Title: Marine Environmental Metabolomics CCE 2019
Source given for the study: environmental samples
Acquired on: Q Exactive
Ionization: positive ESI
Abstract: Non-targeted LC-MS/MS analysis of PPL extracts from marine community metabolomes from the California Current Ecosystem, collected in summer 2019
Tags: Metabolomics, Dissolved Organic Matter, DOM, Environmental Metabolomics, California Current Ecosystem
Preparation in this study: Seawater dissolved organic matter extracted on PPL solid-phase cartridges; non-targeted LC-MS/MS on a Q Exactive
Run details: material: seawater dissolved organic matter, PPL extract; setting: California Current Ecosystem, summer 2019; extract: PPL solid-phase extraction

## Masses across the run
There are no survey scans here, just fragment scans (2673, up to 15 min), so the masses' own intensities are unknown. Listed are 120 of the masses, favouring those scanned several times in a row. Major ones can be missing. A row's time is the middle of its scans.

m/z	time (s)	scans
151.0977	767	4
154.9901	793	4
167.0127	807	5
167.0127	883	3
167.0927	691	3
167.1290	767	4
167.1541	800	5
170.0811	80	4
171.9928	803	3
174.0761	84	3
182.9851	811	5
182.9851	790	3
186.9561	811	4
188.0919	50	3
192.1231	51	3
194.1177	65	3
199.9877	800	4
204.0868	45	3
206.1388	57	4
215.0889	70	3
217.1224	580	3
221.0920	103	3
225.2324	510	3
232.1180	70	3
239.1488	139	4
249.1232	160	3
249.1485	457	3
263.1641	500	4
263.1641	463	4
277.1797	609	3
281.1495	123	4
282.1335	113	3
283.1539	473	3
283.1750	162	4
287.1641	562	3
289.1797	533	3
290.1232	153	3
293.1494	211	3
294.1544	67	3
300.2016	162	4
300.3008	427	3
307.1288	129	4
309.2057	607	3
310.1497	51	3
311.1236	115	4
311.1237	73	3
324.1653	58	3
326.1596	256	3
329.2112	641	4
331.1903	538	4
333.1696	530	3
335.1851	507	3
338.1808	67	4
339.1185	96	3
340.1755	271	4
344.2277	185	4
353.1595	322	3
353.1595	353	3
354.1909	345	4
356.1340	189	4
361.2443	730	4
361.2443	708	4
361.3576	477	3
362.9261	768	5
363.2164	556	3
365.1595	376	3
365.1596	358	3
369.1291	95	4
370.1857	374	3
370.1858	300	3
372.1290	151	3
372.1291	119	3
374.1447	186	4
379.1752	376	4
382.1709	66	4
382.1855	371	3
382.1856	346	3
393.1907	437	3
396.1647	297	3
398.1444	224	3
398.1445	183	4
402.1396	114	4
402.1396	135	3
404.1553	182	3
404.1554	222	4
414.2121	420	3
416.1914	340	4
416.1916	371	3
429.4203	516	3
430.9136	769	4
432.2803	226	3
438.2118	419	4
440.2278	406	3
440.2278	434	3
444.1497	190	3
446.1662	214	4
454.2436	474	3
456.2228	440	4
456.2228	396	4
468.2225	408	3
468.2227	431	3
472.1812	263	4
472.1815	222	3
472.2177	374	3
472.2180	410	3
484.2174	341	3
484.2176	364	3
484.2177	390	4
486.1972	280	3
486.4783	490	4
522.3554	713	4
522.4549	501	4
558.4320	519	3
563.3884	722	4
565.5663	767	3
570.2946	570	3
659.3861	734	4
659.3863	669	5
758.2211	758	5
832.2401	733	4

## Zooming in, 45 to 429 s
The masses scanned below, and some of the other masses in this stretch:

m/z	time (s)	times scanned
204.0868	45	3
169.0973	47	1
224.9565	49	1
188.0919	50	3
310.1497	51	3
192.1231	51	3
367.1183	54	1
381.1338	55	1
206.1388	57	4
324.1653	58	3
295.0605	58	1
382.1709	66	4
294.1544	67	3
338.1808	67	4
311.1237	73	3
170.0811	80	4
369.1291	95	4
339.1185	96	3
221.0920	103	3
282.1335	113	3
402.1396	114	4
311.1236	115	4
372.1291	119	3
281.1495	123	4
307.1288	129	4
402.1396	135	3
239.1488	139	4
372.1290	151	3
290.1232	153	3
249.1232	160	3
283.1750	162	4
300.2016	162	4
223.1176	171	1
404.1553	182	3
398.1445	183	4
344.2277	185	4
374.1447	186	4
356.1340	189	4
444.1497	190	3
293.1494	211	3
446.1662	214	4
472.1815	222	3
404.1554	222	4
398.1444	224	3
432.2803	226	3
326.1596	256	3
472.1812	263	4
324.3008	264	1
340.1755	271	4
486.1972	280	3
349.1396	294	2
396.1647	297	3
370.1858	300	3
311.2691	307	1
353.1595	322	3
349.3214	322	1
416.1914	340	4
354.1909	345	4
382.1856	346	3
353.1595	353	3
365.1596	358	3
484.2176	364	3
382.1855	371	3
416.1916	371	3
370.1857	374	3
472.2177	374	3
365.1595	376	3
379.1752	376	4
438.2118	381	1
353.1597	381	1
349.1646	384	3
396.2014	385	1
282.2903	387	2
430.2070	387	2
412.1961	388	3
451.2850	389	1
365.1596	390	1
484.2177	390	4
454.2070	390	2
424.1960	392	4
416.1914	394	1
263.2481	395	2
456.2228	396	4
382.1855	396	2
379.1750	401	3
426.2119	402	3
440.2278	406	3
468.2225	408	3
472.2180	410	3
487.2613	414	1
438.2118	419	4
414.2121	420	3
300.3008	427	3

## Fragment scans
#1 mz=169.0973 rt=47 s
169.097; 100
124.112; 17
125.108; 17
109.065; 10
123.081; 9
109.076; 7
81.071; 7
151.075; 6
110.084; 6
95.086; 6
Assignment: Ion formula probably C8H13N2O2+.

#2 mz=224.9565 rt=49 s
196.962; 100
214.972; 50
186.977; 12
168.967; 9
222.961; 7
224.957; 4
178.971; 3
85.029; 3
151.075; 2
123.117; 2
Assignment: Reads as inorganic or metal-containing ion. Estimated probability 0.80.

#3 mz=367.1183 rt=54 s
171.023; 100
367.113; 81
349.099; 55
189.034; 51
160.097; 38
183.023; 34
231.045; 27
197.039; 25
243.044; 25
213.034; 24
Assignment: Formula: undetermined. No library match.

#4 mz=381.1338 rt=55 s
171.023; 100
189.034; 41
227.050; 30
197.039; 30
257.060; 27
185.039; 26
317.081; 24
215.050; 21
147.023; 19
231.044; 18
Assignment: Formula: undetermined. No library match.

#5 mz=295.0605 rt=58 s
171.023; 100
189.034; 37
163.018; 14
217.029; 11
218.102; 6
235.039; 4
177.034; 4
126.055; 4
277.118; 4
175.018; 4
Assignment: Precursor loses C5H8O4 to 163.018. Ranked ion formulas (unconfirmed): C17H11O5+, score 0.75. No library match.

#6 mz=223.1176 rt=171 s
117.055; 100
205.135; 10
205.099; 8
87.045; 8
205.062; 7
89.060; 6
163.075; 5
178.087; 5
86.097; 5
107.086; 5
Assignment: Ion C9H19O6+, likely [M+H]+ of C9H18O6; structure open. This scan alone may not settle the call. Estimated probability 0.93.
Annotated peaks: 87.045 C4H7O2+; 89.060 C4H9O2+; 107.086 C8H11+; 117.055 C5H9O3+
Chance of each structure for C9H18O6 [M+H]+: methyl 2-[2-[2-(2-hydroxyethoxy)ethoxy]ethoxy]acetate, COC(=O)COCCOCCOCCO: 20%; 2-[2-(2-hydroxyethoxy)ethoxy]ethyl 2-methoxyacetate, COCC(=O)OCCOCCOCCO: 11%; something else: 69%

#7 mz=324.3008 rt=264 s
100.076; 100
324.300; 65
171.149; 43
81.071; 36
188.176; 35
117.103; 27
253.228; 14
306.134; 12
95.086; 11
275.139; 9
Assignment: Ion C19H38N3O+, likely [M+H]+ of C19H37N3O; structure open. Estimated probability 0.83.
Annotated peaks: 81.071 C6H9+; 95.086 C7H11+; 100.076 C5H10NO+; 117.103 C5H13N2O+; 171.149 C9H19N2O+; 188.176 C9H22N3O+; 253.228 C15H29N2O+ loss of C4H9N; 324.300 C19H38N3O+ (precursor)

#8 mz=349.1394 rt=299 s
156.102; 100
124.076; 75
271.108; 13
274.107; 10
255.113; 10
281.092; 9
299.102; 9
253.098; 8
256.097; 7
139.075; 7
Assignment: Composition C17H21N2O6+; not identified further. Estimated probability 0.94.
Annotated peaks: 124.076 C7H10NO+; 139.075 C8H11O2+; 156.102 C8H14NO2+; 253.098 C15H13N2O2+; 255.113 C15H15N2O2+ loss of C2H6O4; 256.097 C15H14NO3+ loss of C2H7NO3; 271.108 C15H15N2O3+ loss of C2H6O3; 274.107 C15H16NO4+ loss of C2H5NO2; 281.092 C16H13N2O3+

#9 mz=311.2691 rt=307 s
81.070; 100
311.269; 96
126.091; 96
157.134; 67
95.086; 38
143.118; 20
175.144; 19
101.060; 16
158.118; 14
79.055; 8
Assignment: Level 4: C18H35N2O2+.
Annotated peaks: 79.055 C6H7+; 81.070 C6H9+; 95.086 C7H11+; 101.060 C5H9O2+; 126.091 C7H12NO+; 143.118 C7H15N2O+; 157.134 C8H17N2O+; 158.118 C8H16NO2+; 175.144 C8H19N2O2+; 311.269 C18H35N2O2+ (precursor)

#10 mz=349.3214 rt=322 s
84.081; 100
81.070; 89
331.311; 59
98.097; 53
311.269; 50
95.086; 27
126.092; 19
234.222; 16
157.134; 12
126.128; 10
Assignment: Ion C22H41N2O+, likely [M+H]+ of C22H40N2O; structure open. Estimated probability 0.74.
Annotated peaks: 81.070 C6H9+; 84.081 C5H10N+; 95.086 C7H11+; 98.097 C6H12N+; 126.092 C7H12NO+; 126.128 C8H16N+; 157.134 C8H17N2O+; 234.222 C16H28N+; 331.311 C22H39N2+ loss of H2O

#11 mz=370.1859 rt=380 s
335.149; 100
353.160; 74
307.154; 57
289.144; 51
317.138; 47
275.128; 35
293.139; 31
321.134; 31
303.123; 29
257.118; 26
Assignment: Ion C18H28NO7+, likely [M+NH4]+ of C18H24O7; structure open. Estimated probability 0.97.
Annotated peaks: 257.118 C16H17O3+; 275.128 C16H19O4+; 289.144 C17H21O4+; 293.139 C16H21O5+ loss of C2H7NO2; 303.123 C17H19O5+; 307.154 C17H23O5+ loss of CH5NO2; 317.138 C18H21O5+ loss of 2 H2O + NH3; 321.134 C17H21O6+; 335.149 C18H23O6+ loss of H2O + NH3; 353.160 C18H25O7+ loss of NH3

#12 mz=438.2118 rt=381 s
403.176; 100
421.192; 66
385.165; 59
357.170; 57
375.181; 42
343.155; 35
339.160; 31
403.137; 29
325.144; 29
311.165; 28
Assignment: Composition C22H32NO8+; not identified further. Estimated probability 0.99.
Annotated peaks: 311.165 C20H23O3+; 325.144 C20H21O4+; 339.160 C21H23O4+; 343.155 C20H23O5+; 357.170 C21H25O5+; 375.181 C21H27O6+ loss of CH5NO2; 385.165 C22H25O6+ loss of 2 H2O + NH3; 403.176 C22H27O7+ loss of H2O + NH3

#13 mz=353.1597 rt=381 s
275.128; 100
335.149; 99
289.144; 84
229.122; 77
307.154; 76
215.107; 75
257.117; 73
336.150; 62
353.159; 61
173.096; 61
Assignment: Composition C18H25O7+; not identified further. Estimated probability 1.00.
Annotated peaks: 173.096 C12H13O+; 215.107 C14H15O2+; 229.122 C15H17O2+; 257.117 C16H17O3+; 275.128 C16H19O4+ loss of C2H6O3; 289.144 C17H21O4+ loss of CH2O2 + H2O; 307.154 C17H23O5+ loss of CH2O2; 335.149 C18H23O6+ loss of H2O; 353.159 C18H25O7+ (precursor)

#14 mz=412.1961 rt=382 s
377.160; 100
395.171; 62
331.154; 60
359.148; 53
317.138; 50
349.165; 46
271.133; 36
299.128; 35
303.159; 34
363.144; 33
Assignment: Ion C20H30NO8+, likely [M+NH4]+ of C20H26O8; structure open. Estimated probability 0.96.
Annotated peaks: 271.133 C17H19O3+; 299.128 C18H19O4+; 303.159 C18H23O4+; 317.138 C18H21O5+; 331.154 C19H23O5+; 349.165 C19H25O6+ loss of CH5NO2; 363.144 C19H23O7+; 377.160 C20H25O7+ loss of H2O + NH3; 395.171 C20H27O8+ loss of NH3

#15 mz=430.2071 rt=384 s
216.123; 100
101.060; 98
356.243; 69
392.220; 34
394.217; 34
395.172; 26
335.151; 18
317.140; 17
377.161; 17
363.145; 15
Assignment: Composition C20H32NO9+; not identified further. Estimated probability 0.96.
Annotated peaks: 101.060 C5H9O2+; 216.123 C10H18NO4+; 317.140 C18H21O5+; 335.151 C18H23O6+; 363.145 C19H23O7+; 377.161 C20H25O7+ loss of 2 H2O + NH3; 395.172 C20H27O8+ loss of H2O + NH3

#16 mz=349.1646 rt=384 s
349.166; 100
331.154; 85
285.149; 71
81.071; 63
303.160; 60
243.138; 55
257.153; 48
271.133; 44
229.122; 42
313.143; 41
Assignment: Composition C19H25O6+; not identified further. Estimated probability 1.00.
Annotated peaks: 81.071 C6H9+; 243.138 C16H19O2+; 271.133 C17H19O3+ loss of C2H6O3; 285.149 C18H21O3+ loss of CH2O2 + H2O; 303.160 C18H23O4+ loss of CH2O2; 313.143 C19H21O4+ loss of 2 H2O; 331.154 C19H23O5+ loss of H2O; 349.166 C19H25O6+ (precursor)

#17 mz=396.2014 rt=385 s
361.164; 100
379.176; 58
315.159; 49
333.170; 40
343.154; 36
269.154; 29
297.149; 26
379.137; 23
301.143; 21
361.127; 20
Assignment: Ion C20H30NO7+, likely [M+NH4]+ of C20H26O7; structure open. Estimated probability 0.98.
Annotated peaks: 269.154 C18H21O2+; 297.149 C19H21O3+; 301.143 C18H21O4+; 315.159 C19H23O4+; 333.170 C19H25O5+ loss of CH5NO2; 343.154 C20H23O5+ loss of 2 H2O + NH3; 361.164 C20H25O6+ loss of H2O + NH3; 379.176 C20H27O7+ loss of NH3

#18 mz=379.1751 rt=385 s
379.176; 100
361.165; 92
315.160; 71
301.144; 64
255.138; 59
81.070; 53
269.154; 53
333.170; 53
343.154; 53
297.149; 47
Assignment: Composition C20H27O7+; not identified further. Estimated probability 1.00.
Annotated peaks: 81.070 C6H9+; 255.138 C17H19O2+; 269.154 C18H21O2+; 297.149 C19H21O3+; 301.144 C18H21O4+ loss of C2H6O3; 315.160 C19H23O4+ loss of CH2O2 + H2O; 333.170 C19H25O5+ loss of CH2O2; 343.154 C20H23O5+ loss of 2 H2O; 361.165 C20H25O6+ loss of H2O; 379.176 C20H27O7+ (precursor)

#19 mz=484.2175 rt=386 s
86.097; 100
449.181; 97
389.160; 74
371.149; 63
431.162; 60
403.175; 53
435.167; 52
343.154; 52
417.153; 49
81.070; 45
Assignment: Composition C23H34NO10+; not identified further. Estimated probability 1.00.
Annotated peaks: 81.070 C6H9+; 343.154 C20H23O5+; 371.149 C21H23O6+; 389.160 C21H25O7+; 403.175 C22H27O7+; 435.167 C22H27O9+; 449.181 C23H29O9+ loss of H2O + NH3

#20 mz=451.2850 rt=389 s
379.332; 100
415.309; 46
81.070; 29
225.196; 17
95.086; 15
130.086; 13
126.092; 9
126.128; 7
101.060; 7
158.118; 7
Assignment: Precursor loses HCl to 415.309. Small ions: 158.118 C8H16NO2+, 130.086 C6H12NO2+, 126.128 C8H16N+, 126.092 C7H12NO+, 101.060 C5H9O2+, 95.086 C7H11+, 81.070 C6H9+. Formula: undetermined. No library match.

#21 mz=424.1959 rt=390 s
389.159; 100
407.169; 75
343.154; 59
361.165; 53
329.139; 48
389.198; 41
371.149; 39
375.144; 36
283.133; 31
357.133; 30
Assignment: Ion C21H30NO8+, likely [M+NH4]+ of C21H26O8; structure open. Estimated probability 0.94.
Annotated peaks: 283.133 C18H19O3+; 329.139 C19H21O5+; 343.154 C20H23O5+; 357.133 C20H21O6+; 361.165 C20H25O6+ loss of CH5NO2; 375.144 C20H23O7+; 389.159 C21H25O7+ loss of H2O + NH3

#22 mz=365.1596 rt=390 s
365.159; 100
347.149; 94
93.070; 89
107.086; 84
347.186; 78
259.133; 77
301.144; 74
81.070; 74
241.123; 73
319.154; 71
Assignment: Composition C19H25O7+; not identified further. Estimated probability 0.99.
Annotated peaks: 81.070 C6H9+; 93.070 C7H9+; 107.086 C8H11+; 241.123 C16H17O2+; 259.133 C16H19O3+; 301.144 C18H21O4+ loss of CH2O2 + H2O; 319.154 C18H23O5+ loss of CH2O2; 347.149 C19H23O6+ loss of H2O; 365.159 C19H25O7+ (precursor)

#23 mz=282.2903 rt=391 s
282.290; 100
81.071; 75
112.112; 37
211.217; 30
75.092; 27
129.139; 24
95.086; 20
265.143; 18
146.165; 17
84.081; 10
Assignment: Ion C17H36N3+, likely [M+H]+ of C17H35N3; structure open. Estimated probability 0.95.
Annotated peaks: 75.092 C3H11N2+; 81.071 C6H9+; 84.081 C5H10N+; 95.086 C7H11+; 112.112 C7H14N+; 129.139 C7H17N2+; 146.165 C7H20N3+; 211.217 C13H27N2+ loss of C4H9N; 282.290 C17H36N3+ (precursor)
Chance of each structure for C17H35N3 [M+H]+: CC(C)=CCCC(C)=CCNCCCNCCCCN (in silico): 8%; CC(C)=CCCC(C)=CCNCCCCNCCCN (in silico): 6%; something else: 86%

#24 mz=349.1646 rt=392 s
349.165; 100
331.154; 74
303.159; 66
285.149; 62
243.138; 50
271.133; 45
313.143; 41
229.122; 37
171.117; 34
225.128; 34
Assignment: Composition C19H25O6+; not identified further. Estimated probability 1.00.
Annotated peaks: 171.117 C13H15+; 225.128 C16H17O+; 243.138 C16H19O2+; 271.133 C17H19O3+ loss of C2H6O3; 285.149 C18H21O3+ loss of CH2O2 + H2O; 303.159 C18H23O4+ loss of CH2O2; 331.154 C19H23O5+ loss of H2O; 349.165 C19H25O6+ (precursor)

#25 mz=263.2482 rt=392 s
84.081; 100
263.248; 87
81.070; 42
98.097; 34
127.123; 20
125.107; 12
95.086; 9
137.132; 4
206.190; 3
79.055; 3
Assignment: Composition C17H31N2+; not identified further. Estimated probability 0.99.
Annotated peaks: 81.070 C6H9+; 84.081 C5H10N+; 95.086 C7H11+; 98.097 C6H12N+; 125.107 C7H13N2+; 127.123 C7H15N2+; 137.132 C10H17+; 263.248 C17H31N2+ (precursor)

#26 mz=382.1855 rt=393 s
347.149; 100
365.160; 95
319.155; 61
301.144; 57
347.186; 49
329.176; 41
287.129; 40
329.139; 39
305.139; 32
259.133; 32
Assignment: Ion C19H28NO7+, likely [M+NH4]+ of C19H24O7; structure open. Estimated probability 0.93.
Annotated peaks: 259.133 C16H19O3+; 287.129 C17H19O4+; 301.144 C18H21O4+; 305.139 C17H21O5+ loss of C2H7NO2; 319.155 C18H23O5+ loss of CH5NO2; 329.139 C19H21O5+ loss of 2 H2O + NH3; 347.149 C19H23O6+ loss of H2O + NH3; 365.160 C19H25O7+ loss of NH3

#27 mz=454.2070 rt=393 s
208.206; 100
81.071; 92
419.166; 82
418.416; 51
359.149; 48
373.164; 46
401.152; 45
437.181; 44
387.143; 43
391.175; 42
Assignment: Composition C22H32NO9+; not identified further. Estimated probability 1.00.
Annotated peaks: 81.071 C6H9+; 208.206 C14H26N+; 359.149 C20H23O6+; 391.175 C21H27O7+ loss of CH5NO2; 437.181 C22H29O9+ loss of NH3

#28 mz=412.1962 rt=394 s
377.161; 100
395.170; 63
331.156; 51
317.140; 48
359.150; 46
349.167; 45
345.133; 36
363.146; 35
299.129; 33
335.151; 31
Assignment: Ion C20H30NO8+, likely [M+NH4]+ of C20H26O8; structure open. Estimated probability 0.95.
Annotated peaks: 299.129 C18H19O4+; 317.140 C18H21O5+; 331.156 C19H23O5+; 335.151 C18H23O6+ loss of C2H7NO2; 345.133 C19H21O6+; 349.167 C19H25O6+ loss of CH5NO2; 359.150 C20H23O6+ loss of 2 H2O + NH3; 363.146 C19H23O7+; 377.161 C20H25O7+ loss of H2O + NH3; 395.170 C20H27O8+ loss of NH3

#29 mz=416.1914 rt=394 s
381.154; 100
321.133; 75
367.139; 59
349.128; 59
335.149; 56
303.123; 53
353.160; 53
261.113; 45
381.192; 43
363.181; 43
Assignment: Ion C19H30NO9+, likely [M+NH4]+ of C19H26O9; structure open. Estimated probability 0.97.
Annotated peaks: 303.123 C17H19O5+; 321.133 C17H21O6+; 335.149 C18H23O6+; 349.128 C18H21O7+; 353.160 C18H25O7+ loss of CH5NO2; 367.139 C18H23O8+; 381.154 C19H25O8+ loss of H2O + NH3

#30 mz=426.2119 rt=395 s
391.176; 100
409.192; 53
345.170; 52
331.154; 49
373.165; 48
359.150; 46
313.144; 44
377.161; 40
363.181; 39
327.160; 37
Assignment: Ion C21H32NO8+, likely [M+NH4]+ of C21H28O8; structure open. Estimated probability 0.96.
Annotated peaks: 313.144 C19H21O4+; 327.160 C20H23O4+; 331.154 C19H23O5+; 345.170 C20H25O5+; 359.150 C20H23O6+; 363.181 C20H27O6+ loss of CH5NO2; 373.165 C21H25O6+ loss of 2 H2O + NH3; 377.161 C20H25O7+; 391.176 C21H27O7+ loss of H2O + NH3

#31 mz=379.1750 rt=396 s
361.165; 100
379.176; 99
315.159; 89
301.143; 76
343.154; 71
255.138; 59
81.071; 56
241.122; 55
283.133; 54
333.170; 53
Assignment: Composition C20H27O7+; not identified further. Estimated probability 1.00.
Annotated peaks: 81.071 C6H9+; 241.122 C16H17O2+; 255.138 C17H19O2+; 283.133 C18H19O3+; 301.143 C18H21O4+ loss of C2H6O3; 315.159 C19H23O4+ loss of CH2O2 + H2O; 333.170 C19H25O5+ loss of CH2O2; 343.154 C20H23O5+ loss of 2 H2O; 361.165 C20H25O6+ loss of H2O; 379.176 C20H27O7+ (precursor)

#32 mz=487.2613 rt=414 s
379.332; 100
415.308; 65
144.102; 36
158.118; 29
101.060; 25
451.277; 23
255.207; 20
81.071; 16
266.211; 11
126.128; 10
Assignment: Small ions: 158.118 C8H16NO2+, 144.102 C7H14NO2+, 126.128 C8H16N+, 101.060 C5H9O2+, 81.071 C6H9+. Formula: undetermined. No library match.

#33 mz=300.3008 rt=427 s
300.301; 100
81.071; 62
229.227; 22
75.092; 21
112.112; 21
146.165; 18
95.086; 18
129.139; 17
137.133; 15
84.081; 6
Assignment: Ion C17H38N3O+, likely [M+H]+ of C17H37N3O; structure open. Estimated probability 0.77.
Annotated peaks: 75.092 C3H11N2+; 81.071 C6H9+; 84.081 C5H10N+; 95.086 C7H11+; 112.112 C7H14N+; 129.139 C7H17N2+; 137.133 C10H17+; 146.165 C7H20N3+; 229.227 C13H29N2O+ loss of C4H9N; 300.301 C17H38N3O+ (precursor)

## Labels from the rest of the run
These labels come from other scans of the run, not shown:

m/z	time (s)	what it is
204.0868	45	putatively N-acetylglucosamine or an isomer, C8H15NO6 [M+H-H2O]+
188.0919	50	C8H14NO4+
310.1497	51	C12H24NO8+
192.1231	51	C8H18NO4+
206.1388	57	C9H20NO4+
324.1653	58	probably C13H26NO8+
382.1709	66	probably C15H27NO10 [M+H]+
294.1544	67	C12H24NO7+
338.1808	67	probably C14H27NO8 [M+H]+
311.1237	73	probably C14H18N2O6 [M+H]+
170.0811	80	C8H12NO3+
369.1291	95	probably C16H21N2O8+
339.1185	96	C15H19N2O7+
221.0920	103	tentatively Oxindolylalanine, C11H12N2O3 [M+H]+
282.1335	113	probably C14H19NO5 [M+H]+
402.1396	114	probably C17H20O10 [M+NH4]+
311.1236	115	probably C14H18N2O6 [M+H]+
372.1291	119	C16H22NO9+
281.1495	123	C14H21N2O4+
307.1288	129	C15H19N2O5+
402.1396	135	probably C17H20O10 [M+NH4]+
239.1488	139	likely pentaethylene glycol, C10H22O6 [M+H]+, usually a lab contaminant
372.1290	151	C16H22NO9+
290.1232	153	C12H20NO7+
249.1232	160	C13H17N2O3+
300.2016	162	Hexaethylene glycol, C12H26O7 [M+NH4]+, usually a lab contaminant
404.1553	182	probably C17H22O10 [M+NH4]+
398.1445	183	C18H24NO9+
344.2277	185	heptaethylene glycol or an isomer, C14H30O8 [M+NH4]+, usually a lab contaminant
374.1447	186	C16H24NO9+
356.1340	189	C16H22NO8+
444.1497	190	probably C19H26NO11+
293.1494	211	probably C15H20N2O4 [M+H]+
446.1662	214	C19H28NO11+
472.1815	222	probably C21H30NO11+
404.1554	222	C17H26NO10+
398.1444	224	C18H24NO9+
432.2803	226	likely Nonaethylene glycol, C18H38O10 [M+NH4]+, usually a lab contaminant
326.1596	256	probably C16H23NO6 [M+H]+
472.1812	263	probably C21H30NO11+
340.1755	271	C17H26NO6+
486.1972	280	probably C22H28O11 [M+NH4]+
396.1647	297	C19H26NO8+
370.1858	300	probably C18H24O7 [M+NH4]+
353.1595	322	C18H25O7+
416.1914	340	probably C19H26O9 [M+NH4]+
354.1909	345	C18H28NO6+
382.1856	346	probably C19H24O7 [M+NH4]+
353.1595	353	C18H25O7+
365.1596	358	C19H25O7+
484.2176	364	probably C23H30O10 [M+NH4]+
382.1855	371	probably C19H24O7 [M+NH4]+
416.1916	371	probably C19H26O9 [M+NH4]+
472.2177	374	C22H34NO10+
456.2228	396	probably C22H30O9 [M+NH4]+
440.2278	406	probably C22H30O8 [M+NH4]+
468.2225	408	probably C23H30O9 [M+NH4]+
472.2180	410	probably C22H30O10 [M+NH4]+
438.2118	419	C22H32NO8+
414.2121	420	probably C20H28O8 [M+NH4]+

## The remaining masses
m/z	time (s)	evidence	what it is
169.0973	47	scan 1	tentatively C8H13N2O2+
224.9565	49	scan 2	probably an inorganic or metal-containing ion
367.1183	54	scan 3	unlabelled
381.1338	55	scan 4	unlabelled
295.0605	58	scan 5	unlabelled
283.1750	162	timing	probably [M+H]+ of the molecule that gives 300.2016 (Hexaethylene glycol), usually a lab contaminant
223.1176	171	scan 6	probably C9H18O6 [M+H]+
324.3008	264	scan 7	probably C19H37N3O [M+H]+
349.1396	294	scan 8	C17H21N2O6+
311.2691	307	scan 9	C18H35N2O2+
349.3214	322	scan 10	probably C22H40N2O [M+H]+
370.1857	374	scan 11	probably C18H24O7 [M+NH4]+
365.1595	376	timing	probably [M+H]+ of the molecule that gives 382.1855 (C19H24O7)
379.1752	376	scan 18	C20H27O7+
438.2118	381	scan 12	C22H32NO8+
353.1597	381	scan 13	C18H25O7+
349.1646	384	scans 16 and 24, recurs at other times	C19H25O6+ (perhaps background, or a peak's tail)
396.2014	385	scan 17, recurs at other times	probably C20H26O7 [M+NH4]+ (perhaps background, or a peak's tail)
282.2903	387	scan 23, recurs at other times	probably C17H35N3 [M+H]+ (perhaps background, or a peak's tail)
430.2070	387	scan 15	C20H32NO9+
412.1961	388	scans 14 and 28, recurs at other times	probably C20H26O8 [M+NH4]+ (perhaps background, or a peak's tail)
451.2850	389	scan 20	unlabelled
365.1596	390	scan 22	C19H25O7+
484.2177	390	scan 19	C23H34NO10+
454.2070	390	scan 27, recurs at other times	C22H32NO9+ (perhaps background, or a peak's tail)
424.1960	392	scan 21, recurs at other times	probably C21H26O8 [M+NH4]+ (perhaps background, or a peak's tail)
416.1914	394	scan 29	probably C19H26O9 [M+NH4]+
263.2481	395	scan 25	C17H31N2+
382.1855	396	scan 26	probably C19H24O7 [M+NH4]+
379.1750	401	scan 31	C20H27O7+
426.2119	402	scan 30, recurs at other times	probably C21H28O8 [M+NH4]+ (perhaps background, or a peak's tail)
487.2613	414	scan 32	unlabelled
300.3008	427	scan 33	probably C17H37N3O [M+H]+

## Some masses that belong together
- At 162 s, 2 masses probably come from one molecule, Hexaethylene glycol (C12H26O7), usually a lab contaminant: 300.2016 [M+NH4]+ and 283.1750 [M+H]+.
- At 371 s, 2 masses probably come from one molecule, C19H24O7: 382.1855 [M+NH4]+ and 365.1595 [M+H]+.